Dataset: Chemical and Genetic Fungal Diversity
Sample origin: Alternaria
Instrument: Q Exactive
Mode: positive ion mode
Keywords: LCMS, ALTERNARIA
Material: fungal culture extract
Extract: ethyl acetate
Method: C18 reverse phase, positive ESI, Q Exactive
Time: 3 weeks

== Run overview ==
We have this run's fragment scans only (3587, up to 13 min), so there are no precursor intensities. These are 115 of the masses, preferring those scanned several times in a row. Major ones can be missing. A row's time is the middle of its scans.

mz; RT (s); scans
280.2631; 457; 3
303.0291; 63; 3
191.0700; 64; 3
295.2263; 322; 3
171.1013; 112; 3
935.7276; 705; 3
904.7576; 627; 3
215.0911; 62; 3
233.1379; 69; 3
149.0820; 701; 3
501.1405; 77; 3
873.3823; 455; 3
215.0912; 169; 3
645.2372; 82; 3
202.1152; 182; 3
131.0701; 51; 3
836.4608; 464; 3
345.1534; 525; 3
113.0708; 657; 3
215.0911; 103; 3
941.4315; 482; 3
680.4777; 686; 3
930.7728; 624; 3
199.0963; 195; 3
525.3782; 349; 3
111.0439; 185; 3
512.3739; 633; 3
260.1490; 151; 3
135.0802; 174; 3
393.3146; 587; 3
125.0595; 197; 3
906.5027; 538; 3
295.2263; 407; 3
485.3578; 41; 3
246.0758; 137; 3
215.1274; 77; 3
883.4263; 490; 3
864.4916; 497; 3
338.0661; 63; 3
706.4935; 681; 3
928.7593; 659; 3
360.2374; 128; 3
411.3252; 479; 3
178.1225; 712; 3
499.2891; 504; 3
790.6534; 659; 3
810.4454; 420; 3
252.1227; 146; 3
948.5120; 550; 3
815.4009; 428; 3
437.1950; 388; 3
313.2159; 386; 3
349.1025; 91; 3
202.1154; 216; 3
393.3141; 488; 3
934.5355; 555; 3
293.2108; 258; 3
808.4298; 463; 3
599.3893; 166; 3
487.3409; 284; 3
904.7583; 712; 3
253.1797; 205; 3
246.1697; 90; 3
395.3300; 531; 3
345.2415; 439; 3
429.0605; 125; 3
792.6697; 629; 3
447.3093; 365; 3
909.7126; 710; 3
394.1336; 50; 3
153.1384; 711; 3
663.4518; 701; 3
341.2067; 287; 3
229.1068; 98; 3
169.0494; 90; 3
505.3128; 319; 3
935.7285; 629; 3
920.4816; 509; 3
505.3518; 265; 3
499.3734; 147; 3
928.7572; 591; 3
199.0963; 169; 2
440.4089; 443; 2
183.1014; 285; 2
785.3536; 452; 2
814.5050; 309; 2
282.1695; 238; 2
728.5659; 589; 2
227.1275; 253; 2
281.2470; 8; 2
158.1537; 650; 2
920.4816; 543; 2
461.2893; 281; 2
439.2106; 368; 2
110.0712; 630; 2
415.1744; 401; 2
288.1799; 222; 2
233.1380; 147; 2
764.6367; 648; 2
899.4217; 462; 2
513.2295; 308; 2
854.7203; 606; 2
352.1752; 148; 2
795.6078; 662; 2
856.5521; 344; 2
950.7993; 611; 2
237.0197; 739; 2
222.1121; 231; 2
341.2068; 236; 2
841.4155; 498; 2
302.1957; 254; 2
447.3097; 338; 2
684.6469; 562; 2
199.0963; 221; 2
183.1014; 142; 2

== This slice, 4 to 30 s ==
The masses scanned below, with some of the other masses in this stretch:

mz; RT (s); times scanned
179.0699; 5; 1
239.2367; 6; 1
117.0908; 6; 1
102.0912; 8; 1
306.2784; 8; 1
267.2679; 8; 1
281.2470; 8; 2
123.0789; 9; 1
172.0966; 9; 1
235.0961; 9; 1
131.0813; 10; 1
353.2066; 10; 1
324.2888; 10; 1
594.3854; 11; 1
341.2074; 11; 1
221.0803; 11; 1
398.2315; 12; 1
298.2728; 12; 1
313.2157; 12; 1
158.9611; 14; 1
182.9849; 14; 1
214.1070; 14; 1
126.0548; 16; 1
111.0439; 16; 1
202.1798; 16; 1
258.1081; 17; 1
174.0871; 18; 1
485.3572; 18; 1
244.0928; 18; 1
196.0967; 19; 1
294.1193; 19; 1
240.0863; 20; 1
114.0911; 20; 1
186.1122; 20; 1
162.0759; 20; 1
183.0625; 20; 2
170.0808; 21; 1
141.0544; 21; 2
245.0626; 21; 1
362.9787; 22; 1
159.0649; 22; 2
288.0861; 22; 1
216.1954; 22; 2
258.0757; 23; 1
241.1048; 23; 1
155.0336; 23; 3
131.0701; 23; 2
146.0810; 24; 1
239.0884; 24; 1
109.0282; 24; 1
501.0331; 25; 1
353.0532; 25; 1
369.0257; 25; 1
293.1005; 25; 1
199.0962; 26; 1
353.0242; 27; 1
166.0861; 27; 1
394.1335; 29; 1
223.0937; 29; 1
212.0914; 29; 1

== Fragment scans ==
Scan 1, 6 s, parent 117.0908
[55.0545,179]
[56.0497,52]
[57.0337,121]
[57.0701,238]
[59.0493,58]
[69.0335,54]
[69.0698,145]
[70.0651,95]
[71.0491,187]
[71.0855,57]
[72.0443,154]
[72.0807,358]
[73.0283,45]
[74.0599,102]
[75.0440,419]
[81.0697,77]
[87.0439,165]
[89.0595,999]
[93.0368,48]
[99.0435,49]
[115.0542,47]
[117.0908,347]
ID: Likely formula C6H12O2 ([M+H]+, ion C6H13O2+).
Possible structures for C6H12O2 [M+H]+ (probability):
13% hexanoate, CCCCCC(=O)O
5% 1-hydroxy-4-methylpentan-2-one, CC(C)CC(=O)CO
3% 4-Methylvaleric acid, CC(C)CCC(=O)O
79% something else

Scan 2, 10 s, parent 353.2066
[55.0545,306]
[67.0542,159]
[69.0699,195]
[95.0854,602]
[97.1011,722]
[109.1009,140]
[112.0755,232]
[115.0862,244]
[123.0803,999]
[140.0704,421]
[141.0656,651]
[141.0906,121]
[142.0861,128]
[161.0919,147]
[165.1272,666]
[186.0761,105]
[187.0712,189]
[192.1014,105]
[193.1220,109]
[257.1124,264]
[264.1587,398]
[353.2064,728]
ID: Composition C18H29N2O5+; not identified further.

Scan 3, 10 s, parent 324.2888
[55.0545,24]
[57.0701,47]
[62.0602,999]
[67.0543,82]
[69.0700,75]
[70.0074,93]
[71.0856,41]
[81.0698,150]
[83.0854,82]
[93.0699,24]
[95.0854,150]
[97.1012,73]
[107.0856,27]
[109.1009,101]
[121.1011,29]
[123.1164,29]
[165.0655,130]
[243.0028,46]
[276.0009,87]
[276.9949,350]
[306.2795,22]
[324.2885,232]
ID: Fragments are those of a N-acylethanolamine. Mass fits NAE 18:2, C20H37NO2, as [M+H]+.

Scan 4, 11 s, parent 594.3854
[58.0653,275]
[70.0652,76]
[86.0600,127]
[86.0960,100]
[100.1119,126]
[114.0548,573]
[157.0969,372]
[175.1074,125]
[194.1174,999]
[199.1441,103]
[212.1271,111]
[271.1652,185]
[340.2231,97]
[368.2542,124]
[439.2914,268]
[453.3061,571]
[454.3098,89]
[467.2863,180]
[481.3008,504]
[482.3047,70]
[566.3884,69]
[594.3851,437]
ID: Likely formula C30H51N5O7 ([M+H]+, ion C30H52N5O7+). Likely class: Peptidomimetics.
Possible structures for C30H51N5O7 [M+H]+ (probability):
10% Destruxin B, CCC(C)C1N=C(O)C2CCCN2C(=O)C(CC(C)C)OC(=O)CCN=C(O)C(C)N(C)C(=O)C(C(C)C)N(C)C1=O
5% Bursaphelocide-B, CCC(C)C1N=C(O)C2CCCN2C(=O)C(C(C)CC)OC(=O)CCN=C(O)C(C)N(C)C(=O)C(C(C)C)N(C)C1=O
85% something else

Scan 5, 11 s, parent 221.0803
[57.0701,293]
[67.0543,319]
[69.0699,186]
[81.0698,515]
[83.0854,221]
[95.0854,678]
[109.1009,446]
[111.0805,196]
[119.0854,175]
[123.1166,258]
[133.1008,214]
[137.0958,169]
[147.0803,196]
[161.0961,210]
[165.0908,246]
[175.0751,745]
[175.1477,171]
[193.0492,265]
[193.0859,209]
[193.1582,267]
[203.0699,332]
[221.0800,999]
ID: Composition C12H13O4+; not identified further.

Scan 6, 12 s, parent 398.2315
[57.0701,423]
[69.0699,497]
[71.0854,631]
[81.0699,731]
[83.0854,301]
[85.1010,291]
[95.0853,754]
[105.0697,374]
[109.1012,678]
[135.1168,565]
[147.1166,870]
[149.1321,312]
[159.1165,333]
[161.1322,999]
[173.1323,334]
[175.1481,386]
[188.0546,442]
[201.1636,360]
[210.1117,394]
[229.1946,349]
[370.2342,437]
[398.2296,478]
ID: Best ion formula, uncertain: C24H32NO4+.
Possible structures for C24H31NO4 [M+H]+ (probability):
10% CC=CC=CC1C=CC2CC(C)CCC2C1(C)C(=O)c1c(O)[nH]c(C(C)=O)c1O
90% something else

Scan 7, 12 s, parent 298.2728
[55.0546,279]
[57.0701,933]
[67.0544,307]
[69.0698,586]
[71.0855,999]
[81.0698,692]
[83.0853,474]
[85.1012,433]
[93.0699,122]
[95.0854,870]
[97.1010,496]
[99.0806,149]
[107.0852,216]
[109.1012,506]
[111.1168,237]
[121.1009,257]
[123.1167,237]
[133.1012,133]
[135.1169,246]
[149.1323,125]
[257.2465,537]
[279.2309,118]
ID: Composition C18H36NO2+; not identified further.

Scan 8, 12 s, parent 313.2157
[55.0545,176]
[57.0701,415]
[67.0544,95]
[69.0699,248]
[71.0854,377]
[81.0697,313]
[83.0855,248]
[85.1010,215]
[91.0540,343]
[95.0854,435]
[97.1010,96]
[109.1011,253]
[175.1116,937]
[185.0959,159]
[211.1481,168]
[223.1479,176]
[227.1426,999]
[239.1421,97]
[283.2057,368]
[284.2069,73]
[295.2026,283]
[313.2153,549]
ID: Composition C21H29O2+; not identified further.

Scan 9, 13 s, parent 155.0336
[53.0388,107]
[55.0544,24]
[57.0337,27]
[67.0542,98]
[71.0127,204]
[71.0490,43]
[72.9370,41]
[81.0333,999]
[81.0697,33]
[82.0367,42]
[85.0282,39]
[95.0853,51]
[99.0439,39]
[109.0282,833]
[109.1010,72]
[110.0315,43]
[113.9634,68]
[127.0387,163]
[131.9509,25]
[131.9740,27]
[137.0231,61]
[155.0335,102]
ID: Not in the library, but it fragments like Phloroglucinol (Oc1cc(O)cc(O)c1) offset by +27.9949 = +CO. 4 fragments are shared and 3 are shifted. So [M+H]+ of C7H6O4. Treat the relationship as a lead only.

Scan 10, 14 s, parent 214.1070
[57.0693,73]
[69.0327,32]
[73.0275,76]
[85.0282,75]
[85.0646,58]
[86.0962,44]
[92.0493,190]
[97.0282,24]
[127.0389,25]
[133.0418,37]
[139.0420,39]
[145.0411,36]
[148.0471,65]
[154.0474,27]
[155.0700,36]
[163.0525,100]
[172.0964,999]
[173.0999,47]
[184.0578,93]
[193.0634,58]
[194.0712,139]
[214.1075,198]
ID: Composition C10H16NO4+; not identified further.

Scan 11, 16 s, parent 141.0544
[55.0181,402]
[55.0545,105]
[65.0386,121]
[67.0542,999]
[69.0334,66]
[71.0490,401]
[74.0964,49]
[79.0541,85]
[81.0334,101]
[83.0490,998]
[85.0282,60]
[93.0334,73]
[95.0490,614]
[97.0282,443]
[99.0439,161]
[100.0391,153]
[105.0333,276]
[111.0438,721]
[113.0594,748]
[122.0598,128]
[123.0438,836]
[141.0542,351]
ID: Composition C7H9O3+; not identified further.

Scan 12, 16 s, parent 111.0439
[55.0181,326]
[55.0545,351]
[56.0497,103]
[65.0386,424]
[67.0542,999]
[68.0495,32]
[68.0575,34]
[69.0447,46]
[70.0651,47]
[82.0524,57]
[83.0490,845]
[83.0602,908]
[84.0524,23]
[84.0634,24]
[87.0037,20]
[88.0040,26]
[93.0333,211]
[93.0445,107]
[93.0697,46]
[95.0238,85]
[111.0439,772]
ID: Composition C6H7O2+; not identified further.

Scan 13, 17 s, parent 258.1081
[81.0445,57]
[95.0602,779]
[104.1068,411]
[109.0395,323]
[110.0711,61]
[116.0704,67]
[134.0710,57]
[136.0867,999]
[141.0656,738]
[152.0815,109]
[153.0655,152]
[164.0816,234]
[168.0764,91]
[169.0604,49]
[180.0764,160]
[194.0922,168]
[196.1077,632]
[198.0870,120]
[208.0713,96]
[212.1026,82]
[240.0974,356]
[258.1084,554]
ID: Likely formula C10H15N3O5 ([M+H]+, ion C10H16N3O5+).

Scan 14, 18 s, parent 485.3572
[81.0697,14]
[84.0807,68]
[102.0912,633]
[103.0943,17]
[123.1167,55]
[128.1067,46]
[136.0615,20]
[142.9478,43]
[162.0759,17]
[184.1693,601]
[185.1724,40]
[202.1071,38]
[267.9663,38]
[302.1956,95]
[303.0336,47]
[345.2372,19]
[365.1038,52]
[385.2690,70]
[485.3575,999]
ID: Likely formula C26H48N2O6 ([M+H]+, ion C26H49N2O6+).
Possible structures for C26H48N2O6 [M+H]+ (probability):
31% CC1(C)CC(OC(=O)CCC(=O)OC2CC(C)(C)N(CCO)C(C)(C)C2)CC(C)(C)N1CCO
5% CC1(C)CC(O)CC(C)(C)N1CCOC(=O)CCC(=O)OCCN1C(C)(C)CC(O)CC1(C)C (in silico)
4% CCON1C(C)(C)CC(OC(=O)CCC(=O)OC2CC(C)(C)N(OCC)C(C)(C)C2)CC1(C)C
3% CC(O)N1C(C)(C)CC(OC(=O)CCC(=O)OC2CC(C)(C)N(C(C)O)C(C)(C)C2)CC1(C)C
57% something else

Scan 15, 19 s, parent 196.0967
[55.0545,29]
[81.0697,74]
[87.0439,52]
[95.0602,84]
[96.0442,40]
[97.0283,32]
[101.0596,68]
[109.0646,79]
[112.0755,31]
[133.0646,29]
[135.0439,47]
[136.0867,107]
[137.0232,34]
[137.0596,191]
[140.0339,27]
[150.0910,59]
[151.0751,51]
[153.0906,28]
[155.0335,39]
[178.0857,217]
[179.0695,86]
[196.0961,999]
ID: Losses from the precursor: NH3 to 179.0695, H2O to 178.0857, CH3NO to 151.0751, CH2O2 to 150.0910. Likely formula C10H13NO3 ([M+H]+, ion C10H14NO3+).
Possible structures for C10H13NO3 [M+H]+ (probability):
12% N-Acetyldopamine, CC(=O)NCCc1ccc(O)c(O)c1
3% 4-hydroxy-7-(2-methylpropyl)-1H-azepine-2,5-dione, CC(C)Cc1cc(=O)c(O)cc(=O)[nH]1
85% something else

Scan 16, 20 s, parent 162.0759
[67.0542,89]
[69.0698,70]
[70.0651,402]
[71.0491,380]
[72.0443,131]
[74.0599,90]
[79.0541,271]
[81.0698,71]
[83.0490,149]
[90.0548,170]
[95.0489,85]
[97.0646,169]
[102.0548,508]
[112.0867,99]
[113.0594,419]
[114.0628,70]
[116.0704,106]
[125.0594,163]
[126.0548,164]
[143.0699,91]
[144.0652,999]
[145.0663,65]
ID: Likely formula C6H11NO4 ([M+H]+, ion C6H12NO4+).

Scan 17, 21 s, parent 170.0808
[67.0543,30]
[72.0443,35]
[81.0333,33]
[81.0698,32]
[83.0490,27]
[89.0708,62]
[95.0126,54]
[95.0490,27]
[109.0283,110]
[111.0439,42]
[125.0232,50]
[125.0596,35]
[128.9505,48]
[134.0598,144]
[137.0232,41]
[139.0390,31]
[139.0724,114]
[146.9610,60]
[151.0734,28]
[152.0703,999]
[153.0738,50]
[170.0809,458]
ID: Likely formula C8H11NO3 ([M+H]+, ion C8H12NO3+).
Possible structures for C8H11NO3 [M+H]+ (probability):
17% Norepinephrine, NCC(O)c1ccc(O)c(O)c1
9% pyridoxine, Cc1ncc(CO)c(CO)c1O
74% something else

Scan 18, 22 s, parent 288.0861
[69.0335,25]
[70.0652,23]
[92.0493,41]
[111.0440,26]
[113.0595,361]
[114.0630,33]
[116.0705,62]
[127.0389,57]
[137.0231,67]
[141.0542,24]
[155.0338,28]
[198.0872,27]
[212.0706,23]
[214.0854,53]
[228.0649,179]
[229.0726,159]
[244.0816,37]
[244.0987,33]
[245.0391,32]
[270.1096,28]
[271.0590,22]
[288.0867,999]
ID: Composition C15H14NO5+; not identified further.

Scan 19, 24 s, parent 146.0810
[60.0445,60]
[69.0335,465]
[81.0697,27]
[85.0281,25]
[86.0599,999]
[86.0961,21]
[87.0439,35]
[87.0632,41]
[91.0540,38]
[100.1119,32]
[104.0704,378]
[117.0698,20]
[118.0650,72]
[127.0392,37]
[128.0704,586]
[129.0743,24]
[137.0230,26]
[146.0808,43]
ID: Likely formula C6H11NO3 ([M+H]+, ion C6H12NO3+).
Possible structures for C6H11NO3 [M+H]+ (probability):
43% 3-acetamidobutanoic acid, CC(=O)NC(C)CC(=O)O
4% N-[(2R)-1,3-dihydroxybut-3-en-2-yl]acetamide, C=C(O)C(CO)NC(C)=O
3% CC(=O)NC(=O)CC(C)O (in silico)
50% something else

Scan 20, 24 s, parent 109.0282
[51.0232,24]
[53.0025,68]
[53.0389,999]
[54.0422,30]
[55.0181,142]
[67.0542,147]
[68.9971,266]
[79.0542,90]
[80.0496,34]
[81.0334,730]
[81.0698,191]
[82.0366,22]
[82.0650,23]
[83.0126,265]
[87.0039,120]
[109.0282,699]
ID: Composition C6H5O2+; not identified further.
Possible structures (probability):
18% 5-Hydroxymethyl-2-furancarboxaldehyde, O=Cc1ccc(CO)o1 as [M+H-H2O]+
4% 1,4-benzoquinone, O=C1C=CC(=O)C=C1 as [M+H]+
78% something else

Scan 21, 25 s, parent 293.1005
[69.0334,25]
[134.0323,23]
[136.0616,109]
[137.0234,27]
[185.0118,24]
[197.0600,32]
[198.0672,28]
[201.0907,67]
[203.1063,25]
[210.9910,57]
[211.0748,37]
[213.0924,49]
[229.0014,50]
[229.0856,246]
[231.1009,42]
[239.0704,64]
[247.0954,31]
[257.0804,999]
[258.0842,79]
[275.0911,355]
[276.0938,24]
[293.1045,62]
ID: [M+H]+ of C15H16O6. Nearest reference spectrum Altenuene, COc1cc(O)c2c(c1)C1=CC(O)C(O)CC1(C)OC2=O; the fit is partial, so an isomer is as likely. (Organoheterocyclic compounds > Benzopyrans)

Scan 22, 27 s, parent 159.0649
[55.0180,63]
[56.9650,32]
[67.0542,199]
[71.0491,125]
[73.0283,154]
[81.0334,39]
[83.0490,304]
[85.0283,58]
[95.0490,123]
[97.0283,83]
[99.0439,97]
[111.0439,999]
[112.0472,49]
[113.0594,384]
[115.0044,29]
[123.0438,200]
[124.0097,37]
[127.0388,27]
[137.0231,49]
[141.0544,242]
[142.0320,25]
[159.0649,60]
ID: Level 3: related to the [M+H-H2O]+ ion of Quinic acid, O=C(O)C1(O)CC(O)C(O)C(O)C1, with -O (-15.9949 Da). 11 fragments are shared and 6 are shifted. Ion formula C7H11O4+. The scaffold is a hypothesis.

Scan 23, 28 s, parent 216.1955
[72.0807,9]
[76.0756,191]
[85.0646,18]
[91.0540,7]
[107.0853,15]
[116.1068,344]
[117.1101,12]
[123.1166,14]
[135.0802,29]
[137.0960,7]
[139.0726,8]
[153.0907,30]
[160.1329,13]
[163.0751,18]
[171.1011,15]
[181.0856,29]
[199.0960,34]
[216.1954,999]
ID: Likely formula C12H25NO2 ([M+H]+, ion C12H26NO2+).

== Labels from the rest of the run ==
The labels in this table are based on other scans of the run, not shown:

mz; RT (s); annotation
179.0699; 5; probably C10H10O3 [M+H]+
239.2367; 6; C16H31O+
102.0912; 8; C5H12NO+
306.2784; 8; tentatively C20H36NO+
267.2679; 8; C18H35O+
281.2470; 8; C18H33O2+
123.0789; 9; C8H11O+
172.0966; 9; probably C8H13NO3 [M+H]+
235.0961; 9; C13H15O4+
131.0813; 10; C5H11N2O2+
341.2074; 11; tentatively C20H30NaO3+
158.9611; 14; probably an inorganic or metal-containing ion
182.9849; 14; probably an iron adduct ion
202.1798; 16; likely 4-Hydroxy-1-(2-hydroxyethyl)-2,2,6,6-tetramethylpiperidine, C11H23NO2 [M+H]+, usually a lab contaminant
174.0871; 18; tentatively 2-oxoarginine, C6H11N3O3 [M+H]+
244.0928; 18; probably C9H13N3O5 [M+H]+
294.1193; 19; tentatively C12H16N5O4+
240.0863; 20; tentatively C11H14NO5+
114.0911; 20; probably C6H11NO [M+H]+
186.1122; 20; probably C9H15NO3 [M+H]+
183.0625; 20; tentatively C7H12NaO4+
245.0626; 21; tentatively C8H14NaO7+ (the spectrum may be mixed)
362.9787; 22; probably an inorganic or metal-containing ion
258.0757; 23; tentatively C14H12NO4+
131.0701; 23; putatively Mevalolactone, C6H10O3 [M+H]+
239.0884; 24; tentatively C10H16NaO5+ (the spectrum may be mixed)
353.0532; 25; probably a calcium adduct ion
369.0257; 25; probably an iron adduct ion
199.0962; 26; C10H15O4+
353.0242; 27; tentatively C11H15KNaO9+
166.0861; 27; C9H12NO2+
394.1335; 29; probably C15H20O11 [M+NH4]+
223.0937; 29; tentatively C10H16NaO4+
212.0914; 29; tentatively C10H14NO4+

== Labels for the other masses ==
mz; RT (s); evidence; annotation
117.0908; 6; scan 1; probably C6H12O2 [M+H]+
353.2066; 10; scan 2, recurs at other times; C18H29N2O5+ (perhaps background, or a peak's tail)
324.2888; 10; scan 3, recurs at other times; NAE 18:2, C20H37NO2 [M+H]+ (perhaps background, or a peak's tail)
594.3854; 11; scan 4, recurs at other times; probably C30H51N5O7 [M+H]+ (perhaps background, or a peak's tail)
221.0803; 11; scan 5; C12H13O4+
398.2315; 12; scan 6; tentatively C24H32NO4+
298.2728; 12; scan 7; C18H36NO2+
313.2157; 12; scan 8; C21H29O2+
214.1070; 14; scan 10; C10H16NO4+
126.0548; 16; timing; probably [M+H-2H2O]+ of the molecule that gives 162.0759 (C6H11NO4)
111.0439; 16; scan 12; C6H7O2+
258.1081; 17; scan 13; probably C10H15N3O5 [M+H]+
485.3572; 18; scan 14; probably C26H48N2O6 [M+H]+
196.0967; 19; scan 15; probably C10H13NO3 [M+H]+
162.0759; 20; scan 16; probably C6H11NO4 [M+H]+
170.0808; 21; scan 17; probably C8H11NO3 [M+H]+
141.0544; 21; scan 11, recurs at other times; C7H9O3+ (perhaps background, or a peak's tail)
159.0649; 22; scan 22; C7H11O4+
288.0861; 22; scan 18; C15H14NO5+
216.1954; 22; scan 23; probably C12H25NO2 [M+H]+
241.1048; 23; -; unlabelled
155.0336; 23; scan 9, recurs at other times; probably C7H6O4 [M+H]+ (perhaps background, or a peak's tail)
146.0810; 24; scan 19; probably C6H11NO3 [M+H]+
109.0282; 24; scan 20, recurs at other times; C6H5O2+ (perhaps background, or a peak's tail)
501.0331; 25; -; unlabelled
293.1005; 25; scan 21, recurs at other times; tentatively Altenuene or an isomer, C15H16O6 [M+H]+ (perhaps background, or a peak's tail)

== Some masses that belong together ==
- At 20 s, 2 masses probably come from one molecule, C6H11NO4: 162.0759 [M+H]+ and 126.0548 [M+H-2H2O]+.